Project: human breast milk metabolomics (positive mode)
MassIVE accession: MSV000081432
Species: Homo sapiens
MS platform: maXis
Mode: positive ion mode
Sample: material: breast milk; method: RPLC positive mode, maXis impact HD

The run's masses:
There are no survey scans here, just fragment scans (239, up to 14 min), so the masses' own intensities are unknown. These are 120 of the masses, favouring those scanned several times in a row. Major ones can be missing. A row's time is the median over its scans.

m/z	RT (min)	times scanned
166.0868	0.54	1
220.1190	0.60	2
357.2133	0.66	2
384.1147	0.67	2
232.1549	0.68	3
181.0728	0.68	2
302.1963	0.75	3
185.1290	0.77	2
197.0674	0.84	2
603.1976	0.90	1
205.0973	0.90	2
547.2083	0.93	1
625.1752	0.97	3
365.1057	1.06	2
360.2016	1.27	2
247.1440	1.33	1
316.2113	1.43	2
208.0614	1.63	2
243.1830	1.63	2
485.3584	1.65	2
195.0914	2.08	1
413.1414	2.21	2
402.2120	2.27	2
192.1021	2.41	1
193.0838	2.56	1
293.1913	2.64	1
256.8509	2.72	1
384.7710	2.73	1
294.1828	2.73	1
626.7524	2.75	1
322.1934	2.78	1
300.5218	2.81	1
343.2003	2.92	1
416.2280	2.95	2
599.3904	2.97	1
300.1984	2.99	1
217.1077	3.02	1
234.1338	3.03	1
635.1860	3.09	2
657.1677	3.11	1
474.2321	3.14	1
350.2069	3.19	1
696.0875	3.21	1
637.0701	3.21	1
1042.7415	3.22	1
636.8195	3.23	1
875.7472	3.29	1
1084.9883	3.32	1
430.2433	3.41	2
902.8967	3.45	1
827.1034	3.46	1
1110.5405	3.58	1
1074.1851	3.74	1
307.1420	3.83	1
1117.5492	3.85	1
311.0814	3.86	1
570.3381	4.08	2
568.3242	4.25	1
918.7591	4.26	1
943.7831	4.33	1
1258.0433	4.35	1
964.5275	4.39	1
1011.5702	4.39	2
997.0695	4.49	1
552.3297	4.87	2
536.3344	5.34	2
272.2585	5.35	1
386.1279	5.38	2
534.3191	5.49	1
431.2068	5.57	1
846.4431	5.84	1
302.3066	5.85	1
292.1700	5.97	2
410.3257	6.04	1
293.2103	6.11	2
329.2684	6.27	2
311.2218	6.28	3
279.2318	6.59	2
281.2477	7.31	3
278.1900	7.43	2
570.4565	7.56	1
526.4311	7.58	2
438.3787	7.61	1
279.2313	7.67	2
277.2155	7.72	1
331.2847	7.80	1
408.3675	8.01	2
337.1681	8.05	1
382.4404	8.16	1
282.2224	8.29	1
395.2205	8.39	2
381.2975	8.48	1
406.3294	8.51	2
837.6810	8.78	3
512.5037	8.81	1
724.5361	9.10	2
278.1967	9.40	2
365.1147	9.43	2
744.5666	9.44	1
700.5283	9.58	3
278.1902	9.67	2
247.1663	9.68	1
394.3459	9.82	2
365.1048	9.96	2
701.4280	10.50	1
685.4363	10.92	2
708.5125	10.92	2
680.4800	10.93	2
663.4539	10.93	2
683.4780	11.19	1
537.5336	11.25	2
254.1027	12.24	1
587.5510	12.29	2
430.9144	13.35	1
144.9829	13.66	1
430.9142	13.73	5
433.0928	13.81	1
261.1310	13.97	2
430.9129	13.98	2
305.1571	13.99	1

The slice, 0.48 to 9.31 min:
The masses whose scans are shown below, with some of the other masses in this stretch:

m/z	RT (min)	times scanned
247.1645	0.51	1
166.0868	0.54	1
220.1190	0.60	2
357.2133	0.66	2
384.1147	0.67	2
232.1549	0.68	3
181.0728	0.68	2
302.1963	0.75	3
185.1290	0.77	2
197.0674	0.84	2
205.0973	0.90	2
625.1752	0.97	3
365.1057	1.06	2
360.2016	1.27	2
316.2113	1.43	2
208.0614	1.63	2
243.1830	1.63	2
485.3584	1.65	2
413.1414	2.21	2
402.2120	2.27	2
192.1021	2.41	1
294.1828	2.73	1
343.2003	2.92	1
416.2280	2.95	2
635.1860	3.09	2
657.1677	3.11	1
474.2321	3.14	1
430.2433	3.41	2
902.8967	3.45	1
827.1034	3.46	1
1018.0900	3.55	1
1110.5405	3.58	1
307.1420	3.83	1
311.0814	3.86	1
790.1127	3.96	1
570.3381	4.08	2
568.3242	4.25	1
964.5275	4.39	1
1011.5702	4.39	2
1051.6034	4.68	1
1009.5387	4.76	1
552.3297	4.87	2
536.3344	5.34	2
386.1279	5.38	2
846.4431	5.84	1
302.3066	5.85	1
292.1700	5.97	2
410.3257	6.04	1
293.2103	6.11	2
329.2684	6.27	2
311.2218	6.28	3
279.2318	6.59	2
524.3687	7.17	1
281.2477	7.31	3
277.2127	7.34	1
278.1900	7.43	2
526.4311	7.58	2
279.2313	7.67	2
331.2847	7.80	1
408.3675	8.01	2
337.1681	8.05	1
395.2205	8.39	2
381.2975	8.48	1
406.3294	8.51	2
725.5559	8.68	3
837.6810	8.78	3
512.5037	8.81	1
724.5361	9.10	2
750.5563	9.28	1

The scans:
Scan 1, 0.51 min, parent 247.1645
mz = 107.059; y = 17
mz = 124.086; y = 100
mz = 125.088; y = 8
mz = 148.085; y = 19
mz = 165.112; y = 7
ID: Ion formula probably C12H19N6+.
Peak formulas, by exact mass: 107.059 = C6H7N2+ (loss of C6H12N4) | 124.086 = C6H10N3+ (loss of C6H9N3)

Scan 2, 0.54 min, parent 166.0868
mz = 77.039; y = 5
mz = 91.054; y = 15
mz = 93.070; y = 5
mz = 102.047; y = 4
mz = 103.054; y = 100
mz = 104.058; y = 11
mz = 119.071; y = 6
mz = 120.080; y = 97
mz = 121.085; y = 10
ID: [M+H]+ of C9H11NO2; best candidate, uncertain: Phenylalanine, NC(Cc1ccccc1)C(=O)O.
Ranked candidates for C9H11NO2 [M+H]+: Phenylalanine, NC(Cc1ccccc1)C(=O)O 67% | other 33%
Peak formulas, by exact mass: 77.039 = C6H5+ (loss of C3H7NO2) | 91.054 = C7H7+ (loss of C2H5NO2) | 93.070 = C7H9+ (loss of C2H3NO2) | 103.054 = C8H7+ (loss of CH5NO2) | 120.080 = C8H10N+ (loss of CH2O2)

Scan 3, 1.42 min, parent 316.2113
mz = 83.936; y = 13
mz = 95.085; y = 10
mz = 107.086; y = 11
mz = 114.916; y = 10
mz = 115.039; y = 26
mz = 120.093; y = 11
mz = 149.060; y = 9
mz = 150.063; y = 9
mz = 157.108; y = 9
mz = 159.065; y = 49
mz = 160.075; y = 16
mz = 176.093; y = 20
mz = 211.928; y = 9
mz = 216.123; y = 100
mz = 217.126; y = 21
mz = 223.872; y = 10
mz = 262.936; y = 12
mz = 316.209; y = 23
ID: Ion formula probably C16H30NO5+. This scan alone may not settle the call.
Ranked candidates for C16H29NO5 [M+H]+: COC(=O)CCC(=O)OCCN1C(C)(C)CC(O)CC1(C)C 18% | COC(=O)CCC(=O)OCCN1C(C)(C)CCC(O)C1(C)C 4% | other 78%
Peak formulas, by exact mass: 95.085 = C7H11+ | 107.086 = C8H11+ | 115.039 = C5H7O3+ | 149.060 = C9H9O2+ | 159.065 = C7H11O4+ (loss of C9H19NO) | 160.075 = C10H10NO+ | 176.093 = C7H14NO4+ (loss of C9H16O) | 216.123 = C10H18NO4+ (loss of C6H12O) | 316.209 = precursor

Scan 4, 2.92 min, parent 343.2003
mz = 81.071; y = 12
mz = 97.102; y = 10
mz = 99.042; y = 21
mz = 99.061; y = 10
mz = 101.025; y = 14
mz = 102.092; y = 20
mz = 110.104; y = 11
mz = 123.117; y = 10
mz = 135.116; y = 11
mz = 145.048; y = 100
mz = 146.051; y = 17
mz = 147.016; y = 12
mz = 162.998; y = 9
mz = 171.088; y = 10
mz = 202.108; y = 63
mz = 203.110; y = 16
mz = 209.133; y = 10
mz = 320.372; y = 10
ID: Small ions: 97.102 C7H13+, 81.071 C6H9+.

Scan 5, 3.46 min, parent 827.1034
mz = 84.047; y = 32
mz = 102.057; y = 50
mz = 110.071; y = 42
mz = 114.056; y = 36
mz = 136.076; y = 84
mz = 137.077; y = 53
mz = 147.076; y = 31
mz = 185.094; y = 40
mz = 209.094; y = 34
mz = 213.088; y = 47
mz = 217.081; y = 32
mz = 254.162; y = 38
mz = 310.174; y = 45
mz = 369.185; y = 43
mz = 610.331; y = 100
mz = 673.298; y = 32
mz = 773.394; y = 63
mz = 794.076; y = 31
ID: Small ions: 147.076 C5H11N2O3+, 114.056 C5H8NO2+, 102.057 C4H8NO2+.

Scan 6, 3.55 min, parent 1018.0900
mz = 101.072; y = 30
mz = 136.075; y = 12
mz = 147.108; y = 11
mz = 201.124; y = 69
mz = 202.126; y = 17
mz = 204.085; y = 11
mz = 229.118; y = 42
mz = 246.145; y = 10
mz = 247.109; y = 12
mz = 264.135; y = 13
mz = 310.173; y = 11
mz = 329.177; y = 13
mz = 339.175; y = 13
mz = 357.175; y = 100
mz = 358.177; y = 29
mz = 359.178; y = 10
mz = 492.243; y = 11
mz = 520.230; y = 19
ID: Small ions: 101.072 C4H9N2O+.

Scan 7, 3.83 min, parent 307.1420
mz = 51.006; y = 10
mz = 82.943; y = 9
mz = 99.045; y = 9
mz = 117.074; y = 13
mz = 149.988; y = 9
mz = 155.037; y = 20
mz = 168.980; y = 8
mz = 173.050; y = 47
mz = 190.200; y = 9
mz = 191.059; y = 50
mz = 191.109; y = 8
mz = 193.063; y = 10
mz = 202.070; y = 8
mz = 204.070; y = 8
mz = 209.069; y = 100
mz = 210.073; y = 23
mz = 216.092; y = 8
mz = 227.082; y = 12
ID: Not annotated.

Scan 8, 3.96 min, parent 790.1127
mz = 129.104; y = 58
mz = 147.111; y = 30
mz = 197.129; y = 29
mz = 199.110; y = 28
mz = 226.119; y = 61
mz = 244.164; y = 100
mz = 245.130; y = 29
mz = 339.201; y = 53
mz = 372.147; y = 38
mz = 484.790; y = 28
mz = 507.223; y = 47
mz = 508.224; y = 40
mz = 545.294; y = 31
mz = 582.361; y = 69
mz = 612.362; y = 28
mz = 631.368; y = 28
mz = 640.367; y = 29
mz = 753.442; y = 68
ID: Small ions: 129.104 C6H13N2O+.

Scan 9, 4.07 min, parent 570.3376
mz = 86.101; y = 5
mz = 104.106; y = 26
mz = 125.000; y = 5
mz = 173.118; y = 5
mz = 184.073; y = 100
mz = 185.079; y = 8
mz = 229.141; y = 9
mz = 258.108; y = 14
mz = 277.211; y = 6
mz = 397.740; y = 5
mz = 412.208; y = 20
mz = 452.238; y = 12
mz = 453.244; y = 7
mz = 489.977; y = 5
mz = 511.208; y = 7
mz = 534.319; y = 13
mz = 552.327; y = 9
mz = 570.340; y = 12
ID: Mass differences fit 2 H2O to 534.319. Small ions: 104.106 C5H14NO+. Possible markers: 104.106 (choline).

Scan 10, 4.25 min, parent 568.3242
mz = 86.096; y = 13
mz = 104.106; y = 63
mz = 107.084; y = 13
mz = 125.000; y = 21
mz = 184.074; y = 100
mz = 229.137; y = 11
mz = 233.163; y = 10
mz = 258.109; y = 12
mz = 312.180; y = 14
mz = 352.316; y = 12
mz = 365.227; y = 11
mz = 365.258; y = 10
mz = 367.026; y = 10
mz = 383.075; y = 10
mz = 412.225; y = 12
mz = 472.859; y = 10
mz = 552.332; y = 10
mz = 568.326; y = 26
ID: Tentatively the lipid PC 18:1;O2 (C26H50NO10P, [M+H]+).
Peak formulas, by exact mass: 86.096 = C5H12N+ | 104.106 = C5H14NO+ | 125.000 = C2H6O4P+ | 184.074 = C5H15NO4P+ | 258.109 = C8H21NO6P+ | 312.180 = C16H26NO5+ | 568.326 = precursor

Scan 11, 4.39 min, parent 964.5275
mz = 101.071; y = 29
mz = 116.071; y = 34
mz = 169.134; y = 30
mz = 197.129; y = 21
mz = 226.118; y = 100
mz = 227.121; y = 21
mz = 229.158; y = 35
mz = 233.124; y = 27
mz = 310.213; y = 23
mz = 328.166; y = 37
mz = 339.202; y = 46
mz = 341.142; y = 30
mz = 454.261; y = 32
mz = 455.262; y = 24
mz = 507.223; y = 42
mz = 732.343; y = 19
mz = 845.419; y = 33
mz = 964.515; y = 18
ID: Small ions: 116.071 C5H10NO2+, 101.071 C4H9N2O+.

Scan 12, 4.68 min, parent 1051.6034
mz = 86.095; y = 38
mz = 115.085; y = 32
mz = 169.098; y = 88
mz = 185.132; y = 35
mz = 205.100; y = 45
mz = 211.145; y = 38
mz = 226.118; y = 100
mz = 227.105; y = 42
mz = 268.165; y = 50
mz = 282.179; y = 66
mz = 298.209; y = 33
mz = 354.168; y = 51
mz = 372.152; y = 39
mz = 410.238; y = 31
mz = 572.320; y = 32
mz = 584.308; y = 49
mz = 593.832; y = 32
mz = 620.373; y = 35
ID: Small ions: 86.095 C5H12N+. Possible markers: 86.095 (leucine or isoleucine immonium).

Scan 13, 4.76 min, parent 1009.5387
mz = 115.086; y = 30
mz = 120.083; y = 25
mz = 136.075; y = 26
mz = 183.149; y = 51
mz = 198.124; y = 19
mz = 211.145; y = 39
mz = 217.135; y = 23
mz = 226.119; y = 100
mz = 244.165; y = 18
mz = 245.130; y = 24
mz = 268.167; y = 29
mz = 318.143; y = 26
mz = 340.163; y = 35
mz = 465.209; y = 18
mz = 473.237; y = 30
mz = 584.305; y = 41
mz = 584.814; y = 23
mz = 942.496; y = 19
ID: Small ions: 115.086 C5H11N2O+.

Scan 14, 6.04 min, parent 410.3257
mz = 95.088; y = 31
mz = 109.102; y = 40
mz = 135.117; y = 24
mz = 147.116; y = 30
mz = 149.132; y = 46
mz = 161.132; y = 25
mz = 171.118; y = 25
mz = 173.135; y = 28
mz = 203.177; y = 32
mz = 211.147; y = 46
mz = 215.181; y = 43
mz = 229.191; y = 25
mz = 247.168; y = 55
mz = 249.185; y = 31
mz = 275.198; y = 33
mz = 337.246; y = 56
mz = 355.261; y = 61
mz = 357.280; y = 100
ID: Composition C24H44NO4+; not identified further. This scan alone may not settle the call. Much of the strong signal is not assigned to this ion.

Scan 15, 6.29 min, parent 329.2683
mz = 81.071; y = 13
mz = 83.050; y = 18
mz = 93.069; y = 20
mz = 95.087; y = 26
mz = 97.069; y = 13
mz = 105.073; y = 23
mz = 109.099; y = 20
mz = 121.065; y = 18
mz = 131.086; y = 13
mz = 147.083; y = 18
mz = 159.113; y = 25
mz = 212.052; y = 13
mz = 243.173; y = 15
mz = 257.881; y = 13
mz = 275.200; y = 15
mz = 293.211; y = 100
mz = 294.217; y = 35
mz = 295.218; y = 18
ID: Small ions: 95.087 C7H11+, 81.071 C6H9+.

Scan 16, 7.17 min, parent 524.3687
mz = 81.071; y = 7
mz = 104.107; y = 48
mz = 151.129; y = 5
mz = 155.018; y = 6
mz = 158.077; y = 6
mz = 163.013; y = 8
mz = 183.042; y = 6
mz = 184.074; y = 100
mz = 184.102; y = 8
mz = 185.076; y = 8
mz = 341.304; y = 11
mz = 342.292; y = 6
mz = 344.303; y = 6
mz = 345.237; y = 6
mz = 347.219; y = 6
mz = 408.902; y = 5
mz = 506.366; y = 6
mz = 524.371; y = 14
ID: Ion formula probably C26H55NO7P+. Likely class: Glycerophospholipids.
Peak formulas, by exact mass: 81.071 = C6H9+ | 104.107 = C5H14NO+ | 183.042 = C5H12O5P+ | 341.304 = C21H41O3+ (loss of C5H14NO4P) | 506.366 = C26H53NO6P+ (loss of H2O) | 524.371 = precursor

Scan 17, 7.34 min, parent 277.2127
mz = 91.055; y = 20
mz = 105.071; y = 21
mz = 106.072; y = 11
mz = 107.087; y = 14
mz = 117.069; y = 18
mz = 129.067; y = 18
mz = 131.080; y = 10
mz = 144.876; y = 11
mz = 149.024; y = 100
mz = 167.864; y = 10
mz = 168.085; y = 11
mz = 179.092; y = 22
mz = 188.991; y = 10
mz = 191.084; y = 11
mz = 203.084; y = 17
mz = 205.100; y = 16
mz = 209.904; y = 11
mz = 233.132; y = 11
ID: Small ions: 131.080 C5H11N2O2+.

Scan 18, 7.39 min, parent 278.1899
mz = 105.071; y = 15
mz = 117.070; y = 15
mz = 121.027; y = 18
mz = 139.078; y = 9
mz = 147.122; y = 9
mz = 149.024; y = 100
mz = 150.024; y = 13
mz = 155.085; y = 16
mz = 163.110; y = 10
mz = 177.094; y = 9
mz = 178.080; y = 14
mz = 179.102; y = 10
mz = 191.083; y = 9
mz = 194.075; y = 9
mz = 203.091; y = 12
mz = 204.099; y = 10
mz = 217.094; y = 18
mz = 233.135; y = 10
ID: Ion formula probably C20H24N+. Much of the strong signal is not assigned to this ion.

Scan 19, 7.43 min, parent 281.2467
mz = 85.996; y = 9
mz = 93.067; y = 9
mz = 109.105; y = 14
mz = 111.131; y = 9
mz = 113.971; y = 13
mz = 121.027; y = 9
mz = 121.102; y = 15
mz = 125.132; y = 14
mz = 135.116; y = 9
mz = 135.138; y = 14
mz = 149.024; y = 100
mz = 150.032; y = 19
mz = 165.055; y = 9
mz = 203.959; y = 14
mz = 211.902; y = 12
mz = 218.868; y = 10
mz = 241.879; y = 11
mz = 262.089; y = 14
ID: Ion formula probably C18H33O2+. This scan alone may not settle the call. Much of the strong signal is not assigned to this ion.

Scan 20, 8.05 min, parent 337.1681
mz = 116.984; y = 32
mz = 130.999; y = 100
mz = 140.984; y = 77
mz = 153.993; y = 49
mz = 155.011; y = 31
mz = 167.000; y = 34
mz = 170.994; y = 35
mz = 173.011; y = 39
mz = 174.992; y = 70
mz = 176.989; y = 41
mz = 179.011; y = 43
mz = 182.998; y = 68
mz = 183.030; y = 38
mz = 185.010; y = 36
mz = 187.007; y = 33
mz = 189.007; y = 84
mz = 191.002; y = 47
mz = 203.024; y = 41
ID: Reads as metal adduct ion. This scan alone may not settle the call.

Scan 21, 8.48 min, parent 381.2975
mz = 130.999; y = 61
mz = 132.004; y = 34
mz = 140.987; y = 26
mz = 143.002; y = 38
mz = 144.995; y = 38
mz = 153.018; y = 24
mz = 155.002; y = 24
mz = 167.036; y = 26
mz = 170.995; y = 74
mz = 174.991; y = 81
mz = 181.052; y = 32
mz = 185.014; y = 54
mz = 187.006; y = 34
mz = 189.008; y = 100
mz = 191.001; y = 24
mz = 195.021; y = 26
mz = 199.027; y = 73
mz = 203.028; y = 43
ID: Composition C21H42NaO4+; not identified further. This ion alone may not settle the call. Much of the strong signal is not assigned to this ion.

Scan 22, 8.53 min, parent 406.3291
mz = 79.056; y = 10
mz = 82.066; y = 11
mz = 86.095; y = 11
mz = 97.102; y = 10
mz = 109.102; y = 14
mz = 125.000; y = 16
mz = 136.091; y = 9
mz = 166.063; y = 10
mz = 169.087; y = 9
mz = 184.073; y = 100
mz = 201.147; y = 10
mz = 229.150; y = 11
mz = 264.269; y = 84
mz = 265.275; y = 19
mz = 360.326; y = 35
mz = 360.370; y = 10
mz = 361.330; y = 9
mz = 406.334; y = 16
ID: Mass differences fit CH2O2 to 360.326. Small ions: 109.102 C8H13+, 97.102 C7H13+, 86.095 C5H12N+, 82.066 C5H8N+, 79.056 C6H7+.

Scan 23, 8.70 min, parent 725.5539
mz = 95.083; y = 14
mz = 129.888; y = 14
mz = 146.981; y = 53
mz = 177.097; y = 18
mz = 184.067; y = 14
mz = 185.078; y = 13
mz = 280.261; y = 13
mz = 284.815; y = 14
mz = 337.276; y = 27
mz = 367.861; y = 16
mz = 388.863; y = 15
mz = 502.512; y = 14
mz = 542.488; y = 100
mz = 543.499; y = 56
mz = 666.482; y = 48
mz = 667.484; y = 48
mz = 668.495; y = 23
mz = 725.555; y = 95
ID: Tentatively the lipid SM 34:1;O2 (C39H79N2O6P, [M+Na]+).
Peak formulas, by exact mass: 666.482 = C36H70NNaO6P+ (loss of C3H9N) | 667.484 = C35H69N2NaO6P+ (loss of C4H10) | 668.495 = C36H72NNaO6P+ (loss of C3H7N) | 725.555 = precursor

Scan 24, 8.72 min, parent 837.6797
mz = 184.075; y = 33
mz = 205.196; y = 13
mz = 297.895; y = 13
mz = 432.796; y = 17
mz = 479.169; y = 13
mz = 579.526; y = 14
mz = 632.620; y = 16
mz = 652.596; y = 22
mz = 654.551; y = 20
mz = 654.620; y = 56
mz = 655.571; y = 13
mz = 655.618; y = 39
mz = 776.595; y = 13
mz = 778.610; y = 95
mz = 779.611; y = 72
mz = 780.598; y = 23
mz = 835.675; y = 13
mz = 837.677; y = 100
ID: Ion formula probably C47H95N2NaO6P+.
Peak formulas, by exact mass: 205.196 = C15H25+ | 778.610 = C44H86NNaO6P+ (loss of C3H9N) | 779.611 = C43H85N2NaO6P+ (loss of C4H10)

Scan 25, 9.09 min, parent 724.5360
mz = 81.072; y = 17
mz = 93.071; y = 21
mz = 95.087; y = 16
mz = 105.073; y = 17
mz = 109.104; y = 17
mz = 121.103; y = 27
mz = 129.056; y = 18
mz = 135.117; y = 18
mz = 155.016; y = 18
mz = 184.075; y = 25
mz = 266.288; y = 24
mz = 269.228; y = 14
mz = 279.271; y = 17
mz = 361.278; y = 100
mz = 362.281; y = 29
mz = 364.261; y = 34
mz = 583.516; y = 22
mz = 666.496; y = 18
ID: Ion formula probably C41H75NO7P+. This scan alone may not settle the call.
Peak formulas, by exact mass: 81.072 = C6H9+ | 93.071 = C7H9+ | 95.087 = C7H11+ | 129.056 = C6H9O3+ | 135.117 = C10H15+ | 269.228 = C20H29+ | 279.271 = C19H35O+

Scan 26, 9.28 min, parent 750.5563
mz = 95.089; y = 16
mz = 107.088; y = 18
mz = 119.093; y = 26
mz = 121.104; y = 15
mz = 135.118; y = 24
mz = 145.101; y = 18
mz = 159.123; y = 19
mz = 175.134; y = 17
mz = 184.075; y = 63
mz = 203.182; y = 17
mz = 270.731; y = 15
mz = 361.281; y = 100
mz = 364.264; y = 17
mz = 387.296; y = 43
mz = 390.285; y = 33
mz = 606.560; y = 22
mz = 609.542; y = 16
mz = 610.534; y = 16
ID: Mass differences fit C2H8NO4P to 609.542. Small ions: 135.118 C10H15+.

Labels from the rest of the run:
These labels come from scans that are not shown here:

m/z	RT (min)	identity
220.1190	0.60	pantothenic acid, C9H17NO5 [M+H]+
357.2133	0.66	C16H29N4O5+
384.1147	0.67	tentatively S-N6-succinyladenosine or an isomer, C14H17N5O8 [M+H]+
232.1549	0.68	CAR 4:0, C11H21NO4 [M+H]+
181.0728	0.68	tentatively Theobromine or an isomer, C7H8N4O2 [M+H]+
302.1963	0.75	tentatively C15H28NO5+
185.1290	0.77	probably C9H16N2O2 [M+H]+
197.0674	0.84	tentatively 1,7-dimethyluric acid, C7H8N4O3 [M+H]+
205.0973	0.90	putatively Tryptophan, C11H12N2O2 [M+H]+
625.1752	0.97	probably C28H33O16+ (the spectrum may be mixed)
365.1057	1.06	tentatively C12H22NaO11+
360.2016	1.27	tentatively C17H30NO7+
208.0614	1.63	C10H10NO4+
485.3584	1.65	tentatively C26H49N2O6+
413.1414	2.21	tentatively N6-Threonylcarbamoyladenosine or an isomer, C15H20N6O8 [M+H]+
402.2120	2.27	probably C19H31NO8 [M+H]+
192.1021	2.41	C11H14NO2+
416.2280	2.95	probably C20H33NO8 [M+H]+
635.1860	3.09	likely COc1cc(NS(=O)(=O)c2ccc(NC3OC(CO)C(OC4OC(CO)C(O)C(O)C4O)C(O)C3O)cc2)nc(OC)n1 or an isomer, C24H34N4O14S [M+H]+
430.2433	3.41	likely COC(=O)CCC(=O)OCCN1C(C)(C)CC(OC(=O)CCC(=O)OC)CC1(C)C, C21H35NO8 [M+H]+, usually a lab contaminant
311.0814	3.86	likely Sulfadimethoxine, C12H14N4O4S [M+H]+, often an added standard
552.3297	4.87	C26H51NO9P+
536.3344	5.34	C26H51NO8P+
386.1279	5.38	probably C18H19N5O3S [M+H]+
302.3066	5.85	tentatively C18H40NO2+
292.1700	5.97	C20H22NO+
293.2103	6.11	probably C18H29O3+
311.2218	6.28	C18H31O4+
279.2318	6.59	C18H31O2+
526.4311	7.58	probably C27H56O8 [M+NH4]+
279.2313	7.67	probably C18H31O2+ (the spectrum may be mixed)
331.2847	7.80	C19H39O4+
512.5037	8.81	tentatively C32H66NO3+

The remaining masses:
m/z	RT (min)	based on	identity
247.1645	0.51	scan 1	tentatively C12H19N6+
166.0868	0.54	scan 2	tentatively Phenylalanine, C9H11NO2 [M+H]+
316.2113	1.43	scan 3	tentatively C16H30NO5+
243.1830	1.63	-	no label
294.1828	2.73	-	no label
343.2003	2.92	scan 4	no label
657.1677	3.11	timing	probably [M+Na]+ of the molecule that gives 635.1860 (C24H34N4O14S)
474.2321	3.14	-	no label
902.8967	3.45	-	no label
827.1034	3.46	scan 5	no label
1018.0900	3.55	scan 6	no label
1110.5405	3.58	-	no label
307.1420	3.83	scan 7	no label
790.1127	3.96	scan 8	no label
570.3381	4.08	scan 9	no label
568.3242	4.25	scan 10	tentatively PC 18:1;O2, C26H50NO10P [M+H]+
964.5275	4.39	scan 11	no label
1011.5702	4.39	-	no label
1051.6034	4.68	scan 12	no label
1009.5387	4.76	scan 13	no label
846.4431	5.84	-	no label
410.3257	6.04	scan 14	probably C24H44NO4+ (the spectrum may be mixed)
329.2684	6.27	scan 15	no label
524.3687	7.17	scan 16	tentatively C26H55NO7P+
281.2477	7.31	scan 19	tentatively C18H33O2+ (the spectrum may be mixed)
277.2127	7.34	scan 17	no label
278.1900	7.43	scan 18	tentatively C20H24N+ (the spectrum may be mixed)
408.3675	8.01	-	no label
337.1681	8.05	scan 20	probably a metal adduct ion
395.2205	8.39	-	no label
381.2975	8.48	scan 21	probably C21H42NaO4+ (the spectrum may be mixed)
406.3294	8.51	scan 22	no label
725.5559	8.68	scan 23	tentatively SM 34:1;O2, C39H79N2O6P [M+Na]+
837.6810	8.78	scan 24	tentatively C47H95N2NaO6P+
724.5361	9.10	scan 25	tentatively C41H75NO7P+
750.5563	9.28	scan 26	no label

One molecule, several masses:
- At 3.09 min, 2 masses probably come from one molecule, likely COc1cc(NS(=O)(=O)c2ccc(NC3OC(CO)C(OC4OC(CO)C(O)C(O)C4O)C(O)C3O)cc2)nc(OC)n1 or an isomer (C24H34N4O14S): 635.1860 [M+H]+ and 657.1677 [M+Na]+.